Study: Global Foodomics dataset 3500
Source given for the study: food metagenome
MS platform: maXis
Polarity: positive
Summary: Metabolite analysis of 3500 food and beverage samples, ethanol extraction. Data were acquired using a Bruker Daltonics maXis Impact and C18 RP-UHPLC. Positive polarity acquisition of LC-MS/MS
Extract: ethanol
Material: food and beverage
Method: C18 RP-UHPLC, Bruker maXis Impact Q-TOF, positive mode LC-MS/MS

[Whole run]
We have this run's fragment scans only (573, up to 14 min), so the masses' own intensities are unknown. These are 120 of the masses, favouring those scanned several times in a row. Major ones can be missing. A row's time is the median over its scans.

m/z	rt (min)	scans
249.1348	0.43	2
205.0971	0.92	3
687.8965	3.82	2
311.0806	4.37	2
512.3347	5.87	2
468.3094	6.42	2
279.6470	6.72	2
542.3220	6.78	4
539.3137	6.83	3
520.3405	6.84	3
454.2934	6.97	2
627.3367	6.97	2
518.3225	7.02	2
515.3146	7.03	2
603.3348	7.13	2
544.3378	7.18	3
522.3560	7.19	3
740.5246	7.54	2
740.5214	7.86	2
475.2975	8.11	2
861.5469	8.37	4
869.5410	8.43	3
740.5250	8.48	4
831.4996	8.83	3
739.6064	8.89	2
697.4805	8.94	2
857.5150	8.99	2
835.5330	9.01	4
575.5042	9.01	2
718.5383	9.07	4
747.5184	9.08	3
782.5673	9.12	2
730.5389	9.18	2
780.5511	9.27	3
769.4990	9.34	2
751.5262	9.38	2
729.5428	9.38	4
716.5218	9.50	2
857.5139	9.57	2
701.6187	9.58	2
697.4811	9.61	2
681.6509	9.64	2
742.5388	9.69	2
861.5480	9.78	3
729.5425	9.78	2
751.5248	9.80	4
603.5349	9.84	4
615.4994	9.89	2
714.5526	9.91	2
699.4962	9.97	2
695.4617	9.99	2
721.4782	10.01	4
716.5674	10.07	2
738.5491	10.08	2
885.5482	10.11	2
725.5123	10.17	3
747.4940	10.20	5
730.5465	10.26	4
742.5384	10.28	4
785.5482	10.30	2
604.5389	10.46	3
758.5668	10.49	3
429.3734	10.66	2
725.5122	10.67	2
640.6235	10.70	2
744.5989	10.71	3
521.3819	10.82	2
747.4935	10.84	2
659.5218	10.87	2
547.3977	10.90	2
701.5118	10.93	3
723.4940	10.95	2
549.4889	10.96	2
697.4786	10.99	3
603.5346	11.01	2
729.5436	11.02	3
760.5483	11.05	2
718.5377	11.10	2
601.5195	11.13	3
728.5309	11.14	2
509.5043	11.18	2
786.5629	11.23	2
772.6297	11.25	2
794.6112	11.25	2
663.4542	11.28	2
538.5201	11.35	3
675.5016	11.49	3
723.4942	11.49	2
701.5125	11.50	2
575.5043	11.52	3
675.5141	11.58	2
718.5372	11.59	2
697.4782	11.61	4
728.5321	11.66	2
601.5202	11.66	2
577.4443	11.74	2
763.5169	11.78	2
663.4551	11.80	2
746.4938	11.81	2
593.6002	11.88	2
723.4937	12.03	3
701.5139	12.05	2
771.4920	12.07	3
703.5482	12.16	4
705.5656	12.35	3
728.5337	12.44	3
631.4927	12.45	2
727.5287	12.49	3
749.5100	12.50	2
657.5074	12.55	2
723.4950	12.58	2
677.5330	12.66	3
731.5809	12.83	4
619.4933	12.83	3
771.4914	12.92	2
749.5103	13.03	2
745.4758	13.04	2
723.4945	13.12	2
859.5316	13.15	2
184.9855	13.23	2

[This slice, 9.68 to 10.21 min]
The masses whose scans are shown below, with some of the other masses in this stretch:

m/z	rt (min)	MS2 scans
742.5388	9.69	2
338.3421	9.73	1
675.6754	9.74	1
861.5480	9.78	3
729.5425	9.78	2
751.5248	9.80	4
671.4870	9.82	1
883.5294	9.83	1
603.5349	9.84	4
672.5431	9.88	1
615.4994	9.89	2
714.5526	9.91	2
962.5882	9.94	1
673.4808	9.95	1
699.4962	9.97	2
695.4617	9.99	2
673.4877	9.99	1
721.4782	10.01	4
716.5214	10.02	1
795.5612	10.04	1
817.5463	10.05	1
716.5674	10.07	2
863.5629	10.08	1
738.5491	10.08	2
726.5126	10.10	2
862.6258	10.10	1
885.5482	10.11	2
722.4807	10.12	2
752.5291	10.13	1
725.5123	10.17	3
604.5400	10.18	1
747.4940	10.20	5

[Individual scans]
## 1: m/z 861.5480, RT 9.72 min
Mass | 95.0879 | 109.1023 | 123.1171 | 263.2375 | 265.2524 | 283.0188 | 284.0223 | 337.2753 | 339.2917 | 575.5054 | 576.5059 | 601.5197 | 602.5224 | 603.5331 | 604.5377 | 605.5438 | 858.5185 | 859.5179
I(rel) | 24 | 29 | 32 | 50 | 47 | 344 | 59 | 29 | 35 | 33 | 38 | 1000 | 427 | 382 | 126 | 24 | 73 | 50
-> Likely formula C45H81O13P ([M+H]+, ion C45H82O13P+).

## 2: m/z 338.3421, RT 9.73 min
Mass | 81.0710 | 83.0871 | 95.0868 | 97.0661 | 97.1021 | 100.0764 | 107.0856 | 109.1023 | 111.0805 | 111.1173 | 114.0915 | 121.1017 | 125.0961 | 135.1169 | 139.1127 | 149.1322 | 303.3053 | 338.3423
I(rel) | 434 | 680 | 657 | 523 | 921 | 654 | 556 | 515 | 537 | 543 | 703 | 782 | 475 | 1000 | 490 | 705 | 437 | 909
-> Tentatively the lipid FA 22:1 amide (C22H43NO, [M+H]+). (p = 0.51).
Peaks:
m/z 81.0710 C6H9+
m/z 97.1021 C7H13+
m/z 100.0764 C5H10NO+
m/z 107.0856 C8H11+
m/z 109.1023 C8H13+
m/z 111.0805 C7H11O+
m/z 111.1173 C8H15+
m/z 114.0915 C6H12NO+
m/z 121.1017 C9H13+
m/z 125.0961 C8H13O+
m/z 135.1169 C10H15+
m/z 139.1127 C9H15O+
m/z 149.1322 C11H17+
m/z 303.3053 C22H39+ (loss of H2O + NH3)
m/z 338.3423 C22H44NO+ precursor

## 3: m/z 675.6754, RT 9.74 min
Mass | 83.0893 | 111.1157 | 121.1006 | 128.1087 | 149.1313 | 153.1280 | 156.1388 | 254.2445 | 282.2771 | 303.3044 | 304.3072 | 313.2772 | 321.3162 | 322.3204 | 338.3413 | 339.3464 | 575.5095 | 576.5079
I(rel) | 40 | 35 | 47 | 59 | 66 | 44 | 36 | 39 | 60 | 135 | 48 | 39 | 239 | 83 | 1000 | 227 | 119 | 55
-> Elutes with scan 2, and the two masses fit one molecule, C22H43NO, as [M+H]+ there and [2M+H]+ here. Tentatively the lipid FA 22:1 amide (C22H43NO, [2M+H]+). This ion alone may not settle the call. (p = 0.54).
Peaks:
m/z 121.1006 C9H13+
m/z 153.1280 C10H17O+
m/z 303.3044 C22H39+
m/z 321.3162 C22H41O+
m/z 338.3413 C22H44NO+

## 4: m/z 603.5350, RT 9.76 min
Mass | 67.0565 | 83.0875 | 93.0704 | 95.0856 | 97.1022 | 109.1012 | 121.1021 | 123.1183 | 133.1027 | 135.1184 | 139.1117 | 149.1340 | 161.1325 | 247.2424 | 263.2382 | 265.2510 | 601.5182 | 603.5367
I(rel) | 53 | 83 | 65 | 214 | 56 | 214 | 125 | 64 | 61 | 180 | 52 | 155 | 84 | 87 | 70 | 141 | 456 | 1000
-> The ion is C39H71O4+.

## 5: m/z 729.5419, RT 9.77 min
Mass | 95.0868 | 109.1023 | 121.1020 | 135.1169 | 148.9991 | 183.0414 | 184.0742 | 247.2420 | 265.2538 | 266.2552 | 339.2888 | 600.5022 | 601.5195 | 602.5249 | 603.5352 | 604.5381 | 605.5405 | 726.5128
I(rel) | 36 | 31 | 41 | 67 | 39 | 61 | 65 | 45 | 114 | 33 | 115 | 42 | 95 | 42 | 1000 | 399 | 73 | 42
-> Tentatively CCCCCCCCC=CCCCCCCCC(=O)OCC(COP(=O)(O)OCC)OC(=O)CCCCCCCC=CCCCCCCCC or a related isomer (C41H77O8P, [M+H]+). (p = 0.65). Class: Glycerophospholipids.
Peaks:
m/z 121.1020 C9H13+
m/z 135.1169 C10H15+
m/z 183.0414 C5H12O5P+
m/z 247.2420 C18H31+
m/z 265.2538 C18H33O+
m/z 601.5195 C39H69O4+
m/z 603.5352 C39H71O4+

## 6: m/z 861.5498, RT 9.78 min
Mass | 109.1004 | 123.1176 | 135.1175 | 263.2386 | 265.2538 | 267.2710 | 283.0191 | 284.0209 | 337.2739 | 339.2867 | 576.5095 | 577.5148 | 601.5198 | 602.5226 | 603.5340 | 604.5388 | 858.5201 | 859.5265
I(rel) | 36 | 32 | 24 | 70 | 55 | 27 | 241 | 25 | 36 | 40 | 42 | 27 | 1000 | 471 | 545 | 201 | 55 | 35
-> Likely formula C45H81O13P ([M+H]+, ion C45H82O13P+). (p = 0.83).
Peaks:
m/z 265.2538 C18H33O+
m/z 601.5198 C39H69O4+
m/z 603.5340 C39H71O4+

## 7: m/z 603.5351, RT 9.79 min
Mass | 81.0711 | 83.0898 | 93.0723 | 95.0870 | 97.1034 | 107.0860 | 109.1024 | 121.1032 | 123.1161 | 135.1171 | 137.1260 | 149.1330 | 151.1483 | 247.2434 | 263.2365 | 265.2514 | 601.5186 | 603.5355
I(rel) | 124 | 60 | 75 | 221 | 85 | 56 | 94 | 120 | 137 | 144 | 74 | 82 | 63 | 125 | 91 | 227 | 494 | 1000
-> Tentative composition C39H71O4+. This spectrum alone may not be enough to confirm it.

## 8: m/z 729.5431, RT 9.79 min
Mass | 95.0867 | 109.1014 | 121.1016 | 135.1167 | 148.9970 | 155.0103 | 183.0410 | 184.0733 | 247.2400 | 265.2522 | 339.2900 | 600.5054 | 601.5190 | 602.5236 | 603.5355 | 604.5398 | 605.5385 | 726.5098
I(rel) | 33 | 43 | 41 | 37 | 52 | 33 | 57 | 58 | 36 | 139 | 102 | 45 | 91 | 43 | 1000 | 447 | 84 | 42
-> Tentatively CCCCCCCCC=CCCCCCCCC(=O)OCC(COP(=O)(O)OCC)OC(=O)CCCCCCCC=CCCCCCCCC or a related isomer (C41H77O8P, [M+H]+). (p = 0.65). Class: Glycerophospholipids.
Peaks:
m/z 109.1014 C8H13+
m/z 121.1016 C9H13+
m/z 265.2522 C18H33O+
m/z 339.2900 C21H39O3+
m/z 601.5190 C39H69O4+
m/z 603.5355 C39H71O4+

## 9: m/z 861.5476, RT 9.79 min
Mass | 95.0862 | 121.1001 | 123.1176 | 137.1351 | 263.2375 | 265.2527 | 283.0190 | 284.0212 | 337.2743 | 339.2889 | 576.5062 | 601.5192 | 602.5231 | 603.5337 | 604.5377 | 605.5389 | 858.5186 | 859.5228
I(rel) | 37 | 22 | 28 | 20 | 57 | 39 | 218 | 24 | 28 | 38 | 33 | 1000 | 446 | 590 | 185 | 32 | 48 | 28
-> Likely formula C45H81O13P ([M+H]+, ion C45H82O13P+).

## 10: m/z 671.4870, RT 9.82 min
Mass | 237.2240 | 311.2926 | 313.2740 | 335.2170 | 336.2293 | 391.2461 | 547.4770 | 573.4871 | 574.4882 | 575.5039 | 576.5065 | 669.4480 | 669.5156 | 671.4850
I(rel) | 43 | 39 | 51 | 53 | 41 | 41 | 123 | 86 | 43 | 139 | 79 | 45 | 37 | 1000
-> Tentative composition C39H68NaO7+. This scan alone may not settle the call.

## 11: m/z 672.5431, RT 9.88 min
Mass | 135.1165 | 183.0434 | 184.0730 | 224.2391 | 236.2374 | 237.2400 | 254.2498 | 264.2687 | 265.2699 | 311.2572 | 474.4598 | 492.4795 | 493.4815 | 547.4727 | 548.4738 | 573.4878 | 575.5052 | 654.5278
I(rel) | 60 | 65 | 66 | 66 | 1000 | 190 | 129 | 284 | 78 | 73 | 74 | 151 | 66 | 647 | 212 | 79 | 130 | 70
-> Tentatively the lipid HexCer 32:1;O2 (C38H73NO8, [M+H]+). (p = 0.68).
Peaks:
m/z 135.1165 C10H15+
m/z 236.2374 C16H30N+
m/z 264.2687 C18H34N+
m/z 492.4795 C32H62NO2+
m/z 547.4727 C35H63O4+
m/z 573.4878 C37H65O4+
m/z 575.5052 C37H67O4+

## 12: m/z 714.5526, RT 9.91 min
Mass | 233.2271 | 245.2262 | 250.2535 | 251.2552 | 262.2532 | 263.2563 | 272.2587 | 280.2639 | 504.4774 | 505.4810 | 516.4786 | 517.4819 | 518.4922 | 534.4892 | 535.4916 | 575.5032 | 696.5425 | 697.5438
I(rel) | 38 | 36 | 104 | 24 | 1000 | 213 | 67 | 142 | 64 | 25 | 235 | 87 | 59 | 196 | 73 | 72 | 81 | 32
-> Tentatively the lipid HexCer 34:2;O3 (C40H75NO9, [M+H]+). (p = 0.53).
Peaks:
m/z 250.2535 C17H32N+
m/z 262.2532 C18H32N+
m/z 272.2587 C16H34NO2+
m/z 280.2639 C18H34NO+
m/z 504.4774 C33H62NO2+
m/z 516.4786 C34H62NO2+
m/z 534.4892 C34H64NO3+
m/z 575.5032 C37H67O4+
m/z 696.5425 C40H74NO8+ (loss of H2O)

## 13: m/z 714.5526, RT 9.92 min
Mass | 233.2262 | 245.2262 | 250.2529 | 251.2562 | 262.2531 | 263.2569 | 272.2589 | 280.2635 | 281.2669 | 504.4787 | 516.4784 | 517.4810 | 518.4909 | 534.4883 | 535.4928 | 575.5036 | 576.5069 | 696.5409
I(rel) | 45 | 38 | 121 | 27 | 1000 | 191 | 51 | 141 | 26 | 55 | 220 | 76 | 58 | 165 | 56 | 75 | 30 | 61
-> Tentatively the lipid HexCer 34:2;O3 (C40H75NO9, [M+H]+). (p = 0.53).
Peaks:
m/z 233.2262 C17H29+
m/z 250.2529 C17H32N+
m/z 262.2531 C18H32N+
m/z 272.2589 C16H34NO2+
m/z 280.2635 C18H34NO+
m/z 504.4787 C33H62NO2+
m/z 516.4784 C34H62NO2+
m/z 534.4883 C34H64NO3+
m/z 575.5036 C37H67O4+
m/z 696.5409 C40H74NO8+ (loss of H2O)

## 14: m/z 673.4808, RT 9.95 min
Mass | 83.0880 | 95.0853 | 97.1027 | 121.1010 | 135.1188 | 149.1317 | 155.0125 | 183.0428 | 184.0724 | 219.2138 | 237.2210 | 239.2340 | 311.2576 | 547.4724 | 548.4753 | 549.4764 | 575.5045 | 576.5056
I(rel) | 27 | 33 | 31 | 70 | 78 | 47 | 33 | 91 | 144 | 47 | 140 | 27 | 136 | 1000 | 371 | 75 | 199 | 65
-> [M+H]+ of C37H69O8P: CCCCCCC=CCCCCCCCC(=O)OCC(COP(=O)(O)OCC)OC(=O)CCCCCCCC=CCCCCCC, or an isomer much like it. (p = 0.92). Class: Glycerophospholipids.
Ranked candidates for C37H69O8P [M+H]+:
CCCCCCC=CCCCCCCCC(=O)OCC(COP(=O)(O)OCC)OC(=O)CCCCCCCC=CCCCCCC, p=27%
CCCCCC=CCCCCCCCC(=O)OCC(COP(=O)(O)OCC)OC(=O)CCCCCCCC=CCCCCCCC, p=6%
CCCCCC=CCC=CCCCCCCCC(=O)OC(COC(=O)CCCCCCCCCCCCC)COP(=O)(O)OCC, p=5%
CCCC=CCCCCCCCC(=O)OCC(COP(=O)(O)OCC)OC(=O)CCCCCCCC=CCCCCCCCCC, p=4%
not listed, p=58%
Peaks:
m/z 121.1010 C9H13+
m/z 183.0428 C5H12O5P+
m/z 237.2210 C16H29O+
m/z 547.4724 C35H63O4+
m/z 575.5045 C37H67O4+ (loss of H3PO4)

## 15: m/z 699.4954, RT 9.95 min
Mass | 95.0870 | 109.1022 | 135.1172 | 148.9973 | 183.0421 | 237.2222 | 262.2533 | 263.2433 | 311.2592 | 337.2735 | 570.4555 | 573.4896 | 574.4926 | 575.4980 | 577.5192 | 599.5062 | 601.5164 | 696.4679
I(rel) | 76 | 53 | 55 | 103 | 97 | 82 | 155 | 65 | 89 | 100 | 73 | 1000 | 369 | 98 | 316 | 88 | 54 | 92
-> Likely formula C39H71O8P ([M+H]+, ion C39H72O8P+). (p = 0.93). Class: Glycerophospholipids.
Peaks:
m/z 109.1022 C8H13+
m/z 135.1172 C10H15+
m/z 183.0421 C5H12O5P+
m/z 237.2222 C16H29O+
m/z 311.2592 C19H35O3+
m/z 337.2735 C21H37O3+
m/z 573.4896 C37H65O4+
m/z 577.5192 C37H69O4+
m/z 599.5062 C39H67O4+

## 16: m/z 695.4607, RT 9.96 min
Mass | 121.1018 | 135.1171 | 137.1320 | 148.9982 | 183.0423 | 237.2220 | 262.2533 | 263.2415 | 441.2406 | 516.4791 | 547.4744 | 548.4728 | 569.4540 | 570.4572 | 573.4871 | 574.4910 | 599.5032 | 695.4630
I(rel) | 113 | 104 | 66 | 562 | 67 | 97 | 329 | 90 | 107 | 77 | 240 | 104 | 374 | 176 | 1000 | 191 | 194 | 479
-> Elutes with scan 14, and together they fit one molecule, C37H69O8P, as [M+H]+ there and [M+Na]+ here. That would make the ion C37H69NaO8P+.
Ranked candidates for C37H69O8P [M+Na]+:
CCCCCCC=CCCCCCCCC(=O)OCC(COP(=O)(O)OCC)OC(=O)CCCCCCCC=CCCCCCC, p=11%
not listed, p=89%
Peaks:
m/z 121.1018 C9H13+
m/z 135.1171 C10H15+
m/z 137.1320 C10H17+
m/z 148.9982 C2H7NaO4P+
m/z 237.2220 C16H29O+
m/z 441.2406 C23H38O6P+
m/z 547.4744 C35H63O4+
m/z 573.4871 C35H66NaO4+
m/z 599.5032 C37H68NaO4+ (loss of HO4P)
m/z 695.4630 C37H69NaO8P+ precursor

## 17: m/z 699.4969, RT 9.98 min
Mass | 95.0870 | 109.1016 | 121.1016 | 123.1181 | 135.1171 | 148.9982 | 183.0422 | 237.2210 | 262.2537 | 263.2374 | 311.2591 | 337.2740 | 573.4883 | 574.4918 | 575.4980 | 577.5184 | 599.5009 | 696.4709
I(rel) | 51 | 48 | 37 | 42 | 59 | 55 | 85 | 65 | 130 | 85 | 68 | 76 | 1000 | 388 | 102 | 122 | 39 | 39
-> Likely formula C39H71O8P ([M+H]+, ion C39H72O8P+). (p = 0.94). Class: Glycerophospholipids.
Peaks:
m/z 109.1016 C8H13+
m/z 135.1171 C10H15+
m/z 183.0422 C5H12O5P+
m/z 237.2210 C16H29O+
m/z 263.2374 C18H31O+
m/z 311.2591 C19H35O3+
m/z 337.2740 C21H37O3+
m/z 573.4883 C37H65O4+
m/z 577.5184 C37H69O4+

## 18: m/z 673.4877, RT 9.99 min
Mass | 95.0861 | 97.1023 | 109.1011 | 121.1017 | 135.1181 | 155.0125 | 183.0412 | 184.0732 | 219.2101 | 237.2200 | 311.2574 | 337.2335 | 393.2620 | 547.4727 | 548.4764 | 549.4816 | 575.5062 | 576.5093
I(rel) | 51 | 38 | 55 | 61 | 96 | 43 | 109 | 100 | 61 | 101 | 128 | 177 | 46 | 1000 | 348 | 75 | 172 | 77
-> Small ions: 121.1017 C9H13+, 109.1011 C8H13+, 95.0861 C7H11+.

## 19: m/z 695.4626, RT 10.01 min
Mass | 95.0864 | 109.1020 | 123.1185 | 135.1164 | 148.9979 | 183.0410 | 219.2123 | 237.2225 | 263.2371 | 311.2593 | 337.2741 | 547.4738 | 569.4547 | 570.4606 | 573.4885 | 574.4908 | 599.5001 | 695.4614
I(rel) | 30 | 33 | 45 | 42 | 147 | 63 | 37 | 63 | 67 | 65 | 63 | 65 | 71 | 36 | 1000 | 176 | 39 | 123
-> Elutes with scan 14, and together they fit one molecule, C37H69O8P, as [M+H]+ there and [M+Na]+ here. That would make the ion C37H69NaO8P+.
Ranked candidates for C37H69O8P [M+Na]+:
CCCCCCC=CCCCCCCCC(=O)OCC(COP(=O)(O)OCC)OC(=O)CCCCCCCC=CCCCCCC, p=11%
not listed, p=89%
Peaks:
m/z 135.1164 C10H15+
m/z 148.9979 C2H7NaO4P+
m/z 237.2225 C16H29O+
m/z 263.2371 C18H31O+
m/z 311.2593 C19H35O3+
m/z 337.2741 C21H37O3+
m/z 547.4738 C35H63O4+
m/z 573.4885 C35H66NaO4+
m/z 695.4614 C37H69NaO8P+ precursor

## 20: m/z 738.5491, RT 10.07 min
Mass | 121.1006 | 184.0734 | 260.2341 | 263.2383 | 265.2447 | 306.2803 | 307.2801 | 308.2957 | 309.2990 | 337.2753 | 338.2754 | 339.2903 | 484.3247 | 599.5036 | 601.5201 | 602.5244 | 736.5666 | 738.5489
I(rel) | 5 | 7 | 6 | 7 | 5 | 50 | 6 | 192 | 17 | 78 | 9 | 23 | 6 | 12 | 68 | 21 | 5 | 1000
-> Probably HexCer 34:1;O3, C40H77NO9, as [M+Na]+. This ion alone may not settle the call. (p = 0.76).
Peaks:
m/z 306.2803 C20H36NO+
m/z 308.2957 C20H38NO+
m/z 337.2753 C21H37O3+
m/z 339.2903 C21H39O3+
m/z 601.5201 C39H69O4+
m/z 738.5489 C40H77NNaO9+ precursor

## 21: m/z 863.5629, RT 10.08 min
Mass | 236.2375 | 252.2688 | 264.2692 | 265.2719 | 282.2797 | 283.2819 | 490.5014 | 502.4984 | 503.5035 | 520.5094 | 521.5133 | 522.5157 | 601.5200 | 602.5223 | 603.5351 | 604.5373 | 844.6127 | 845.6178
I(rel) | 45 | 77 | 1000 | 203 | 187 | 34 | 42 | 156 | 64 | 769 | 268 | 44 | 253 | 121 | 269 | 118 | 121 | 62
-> Tentative composition C45H84O13P+.

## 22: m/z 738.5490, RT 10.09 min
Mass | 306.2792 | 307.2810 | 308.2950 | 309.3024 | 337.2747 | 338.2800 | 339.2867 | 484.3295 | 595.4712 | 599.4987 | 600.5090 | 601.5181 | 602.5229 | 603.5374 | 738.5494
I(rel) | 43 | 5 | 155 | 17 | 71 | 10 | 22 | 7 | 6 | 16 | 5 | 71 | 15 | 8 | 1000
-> Probably HexCer 34:1;O3, C40H77NO9, as [M+Na]+. This ion alone may not settle the call. (p = 0.80).
Peaks:
m/z 306.2792 C20H36NO+
m/z 308.2950 C20H38NO+
m/z 337.2747 C21H37O3+
m/z 339.2867 C19H40NaO3+
m/z 484.3295 C26H46NO7+
m/z 601.5181 C37H70NaO4+
m/z 603.5374 C39H71O4+
m/z 738.5494 C40H77NNaO9+ precursor

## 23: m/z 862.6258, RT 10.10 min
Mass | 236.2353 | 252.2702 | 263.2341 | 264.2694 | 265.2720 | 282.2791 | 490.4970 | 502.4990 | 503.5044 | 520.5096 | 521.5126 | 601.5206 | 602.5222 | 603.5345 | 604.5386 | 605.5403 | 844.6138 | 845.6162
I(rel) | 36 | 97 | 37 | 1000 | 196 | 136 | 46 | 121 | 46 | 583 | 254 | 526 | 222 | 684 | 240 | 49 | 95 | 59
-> Tentatively the lipid Hex2Cer 34:1;O2 (C46H87NO13, [M+H]+). (p = 0.58).
Peaks:
m/z 264.2694 C18H34N+
m/z 282.2791 C18H36NO+
m/z 502.4990 C34H64NO+
m/z 520.5096 C34H66NO2+
m/z 603.5345 C39H71O4+
m/z 844.6138 C46H86NO12+ (loss of H2O)

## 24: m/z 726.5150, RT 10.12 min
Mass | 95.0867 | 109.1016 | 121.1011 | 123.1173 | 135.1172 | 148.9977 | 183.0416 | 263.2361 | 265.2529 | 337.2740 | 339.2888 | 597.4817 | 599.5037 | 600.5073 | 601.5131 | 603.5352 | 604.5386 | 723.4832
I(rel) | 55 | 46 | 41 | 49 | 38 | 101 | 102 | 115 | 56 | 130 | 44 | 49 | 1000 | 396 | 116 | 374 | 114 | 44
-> Tentatively CCC=CCC=CCC=CCCCCCC(=O)OC(COC(=O)CCCCCCCCCC=CCCCCCCCC)COP(=O)(O)OCC or a related isomer (C41H73O8P, [M+H]+). The selected precursor is its M+1 isotope peak. (p = 0.52)

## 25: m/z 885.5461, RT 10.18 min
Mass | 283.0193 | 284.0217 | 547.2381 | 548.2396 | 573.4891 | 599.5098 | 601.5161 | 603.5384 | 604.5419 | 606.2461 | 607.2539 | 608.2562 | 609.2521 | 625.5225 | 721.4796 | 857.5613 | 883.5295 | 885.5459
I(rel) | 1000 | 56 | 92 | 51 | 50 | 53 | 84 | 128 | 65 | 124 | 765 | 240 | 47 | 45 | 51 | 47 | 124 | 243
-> Likely formula C45H83O13P ([M+Na]+, ion C45H83NaO13P+).

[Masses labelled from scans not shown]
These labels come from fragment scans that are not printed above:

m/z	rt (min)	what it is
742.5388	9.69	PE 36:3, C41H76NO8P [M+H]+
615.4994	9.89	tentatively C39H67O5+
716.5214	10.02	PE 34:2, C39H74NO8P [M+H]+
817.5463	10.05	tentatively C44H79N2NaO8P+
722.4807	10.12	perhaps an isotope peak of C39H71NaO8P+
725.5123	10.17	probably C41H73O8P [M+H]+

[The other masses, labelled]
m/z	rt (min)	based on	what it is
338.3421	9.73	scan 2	tentatively FA 22:1 amide, C22H43NO [M+H]+, usually a lab contaminant
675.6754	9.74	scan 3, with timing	probably [2M+H]+ of the molecule that gives 338.3421 (tentatively FA 22:1 amide), usually a lab contaminant
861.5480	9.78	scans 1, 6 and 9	probably C45H81O13P [M+H]+
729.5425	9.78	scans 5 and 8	tentatively CCCCCCCCC=CCCCCCCCC(=O)OCC(COP(=O)(O)OCC)OC(=O)CCCCCCCC=CCCCCCCCC or an isomer, C41H77O8P [M+H]+
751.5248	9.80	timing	probably [M+Na]+ of the molecule that gives 729.5425 (C41H77O8P)
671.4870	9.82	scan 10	tentatively C39H68NaO7+
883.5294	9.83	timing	probably [M+Na]+ of the molecule that gives 861.5480 (C45H81O13P)
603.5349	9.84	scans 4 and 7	probably C39H71O4+
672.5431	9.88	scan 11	tentatively HexCer 32:1;O2, C38H73NO8 [M+H]+
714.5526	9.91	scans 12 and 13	tentatively HexCer 34:2;O3, C40H75NO9 [M+H]+
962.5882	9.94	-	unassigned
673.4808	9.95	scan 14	CCCCCCC=CCCCCCCCC(=O)OCC(COP(=O)(O)OCC)OC(=O)CCCCCCCC=CCCCCCC or an isomer, C37H69O8P [M+H]+
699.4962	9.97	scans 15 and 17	probably C39H71O8P [M+H]+
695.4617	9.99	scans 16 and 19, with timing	probably [M+Na]+ of the molecule that gives 673.4808 (C37H69O8P)
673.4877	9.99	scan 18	unassigned
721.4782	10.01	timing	probably [M+Na]+ of the molecule that gives 699.4962 (C39H71O8P)
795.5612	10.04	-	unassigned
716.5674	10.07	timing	probably [M+H]+ of the molecule that gives 738.5491 (likely HexCer 34:1;O3)
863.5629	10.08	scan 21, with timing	probably [M+H]+ of the molecule that gives 885.5482 (C45H83O13P)
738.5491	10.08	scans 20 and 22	likely HexCer 34:1;O3, C40H77NO9 [M+Na]+
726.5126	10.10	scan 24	perhaps an isotope peak of C41H74O8P+
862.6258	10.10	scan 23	tentatively Hex2Cer 34:1;O2, C46H87NO13 [M+H]+
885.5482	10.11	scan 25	probably C45H83O13P [M+Na]+
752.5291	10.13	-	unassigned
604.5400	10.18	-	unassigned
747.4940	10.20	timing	probably [M+Na]+ of the molecule that gives 725.5123 (C41H73O8P)

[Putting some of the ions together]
- At 9.73 min, 2 masses probably come from one molecule, tentatively FA 22:1 amide (C22H43NO), usually a lab contaminant: 338.3421 [M+H]+ and 675.6754 [2M+H]+.
- At 9.78 min, 2 masses probably come from one molecule, C45H81O13P: 861.5480 [M+H]+ and 883.5294 [M+Na]+.
- At 9.78 min, 2 masses probably come from one molecule, tentatively CCCCCCCCC=CCCCCCCCC(=O)OCC(COP(=O)(O)OCC)OC(=O)CCCCCCCC=CCCCCCCCC or an isomer (C41H77O8P): 729.5425 [M+H]+ and 751.5248 [M+Na]+.
- At 9.95 min, 2 masses probably come from one molecule, CCCCCCC=CCCCCCCCC(=O)OCC(COP(=O)(O)OCC)OC(=O)CCCCCCCC=CCCCCCC or an isomer (C37H69O8P): 673.4808 [M+H]+ and 695.4617 [M+Na]+.
- At 9.97 min, 2 masses probably come from one molecule, C39H71O8P: 699.4962 [M+H]+ and 721.4782 [M+Na]+.
- At 10.08 min, 2 masses probably come from one molecule, likely HexCer 34:1;O3 (C40H77NO9): 738.5491 [M+Na]+ and 716.5674 [M+H]+.
- At 10.11 min, 2 masses probably come from one molecule, C45H83O13P: 885.5482 [M+Na]+ and 863.5629 [M+H]+.
- At 10.17 min, 2 masses probably come from one molecule, C41H73O8P: 725.5123 [M+H]+ and 747.4940 [M+Na]+.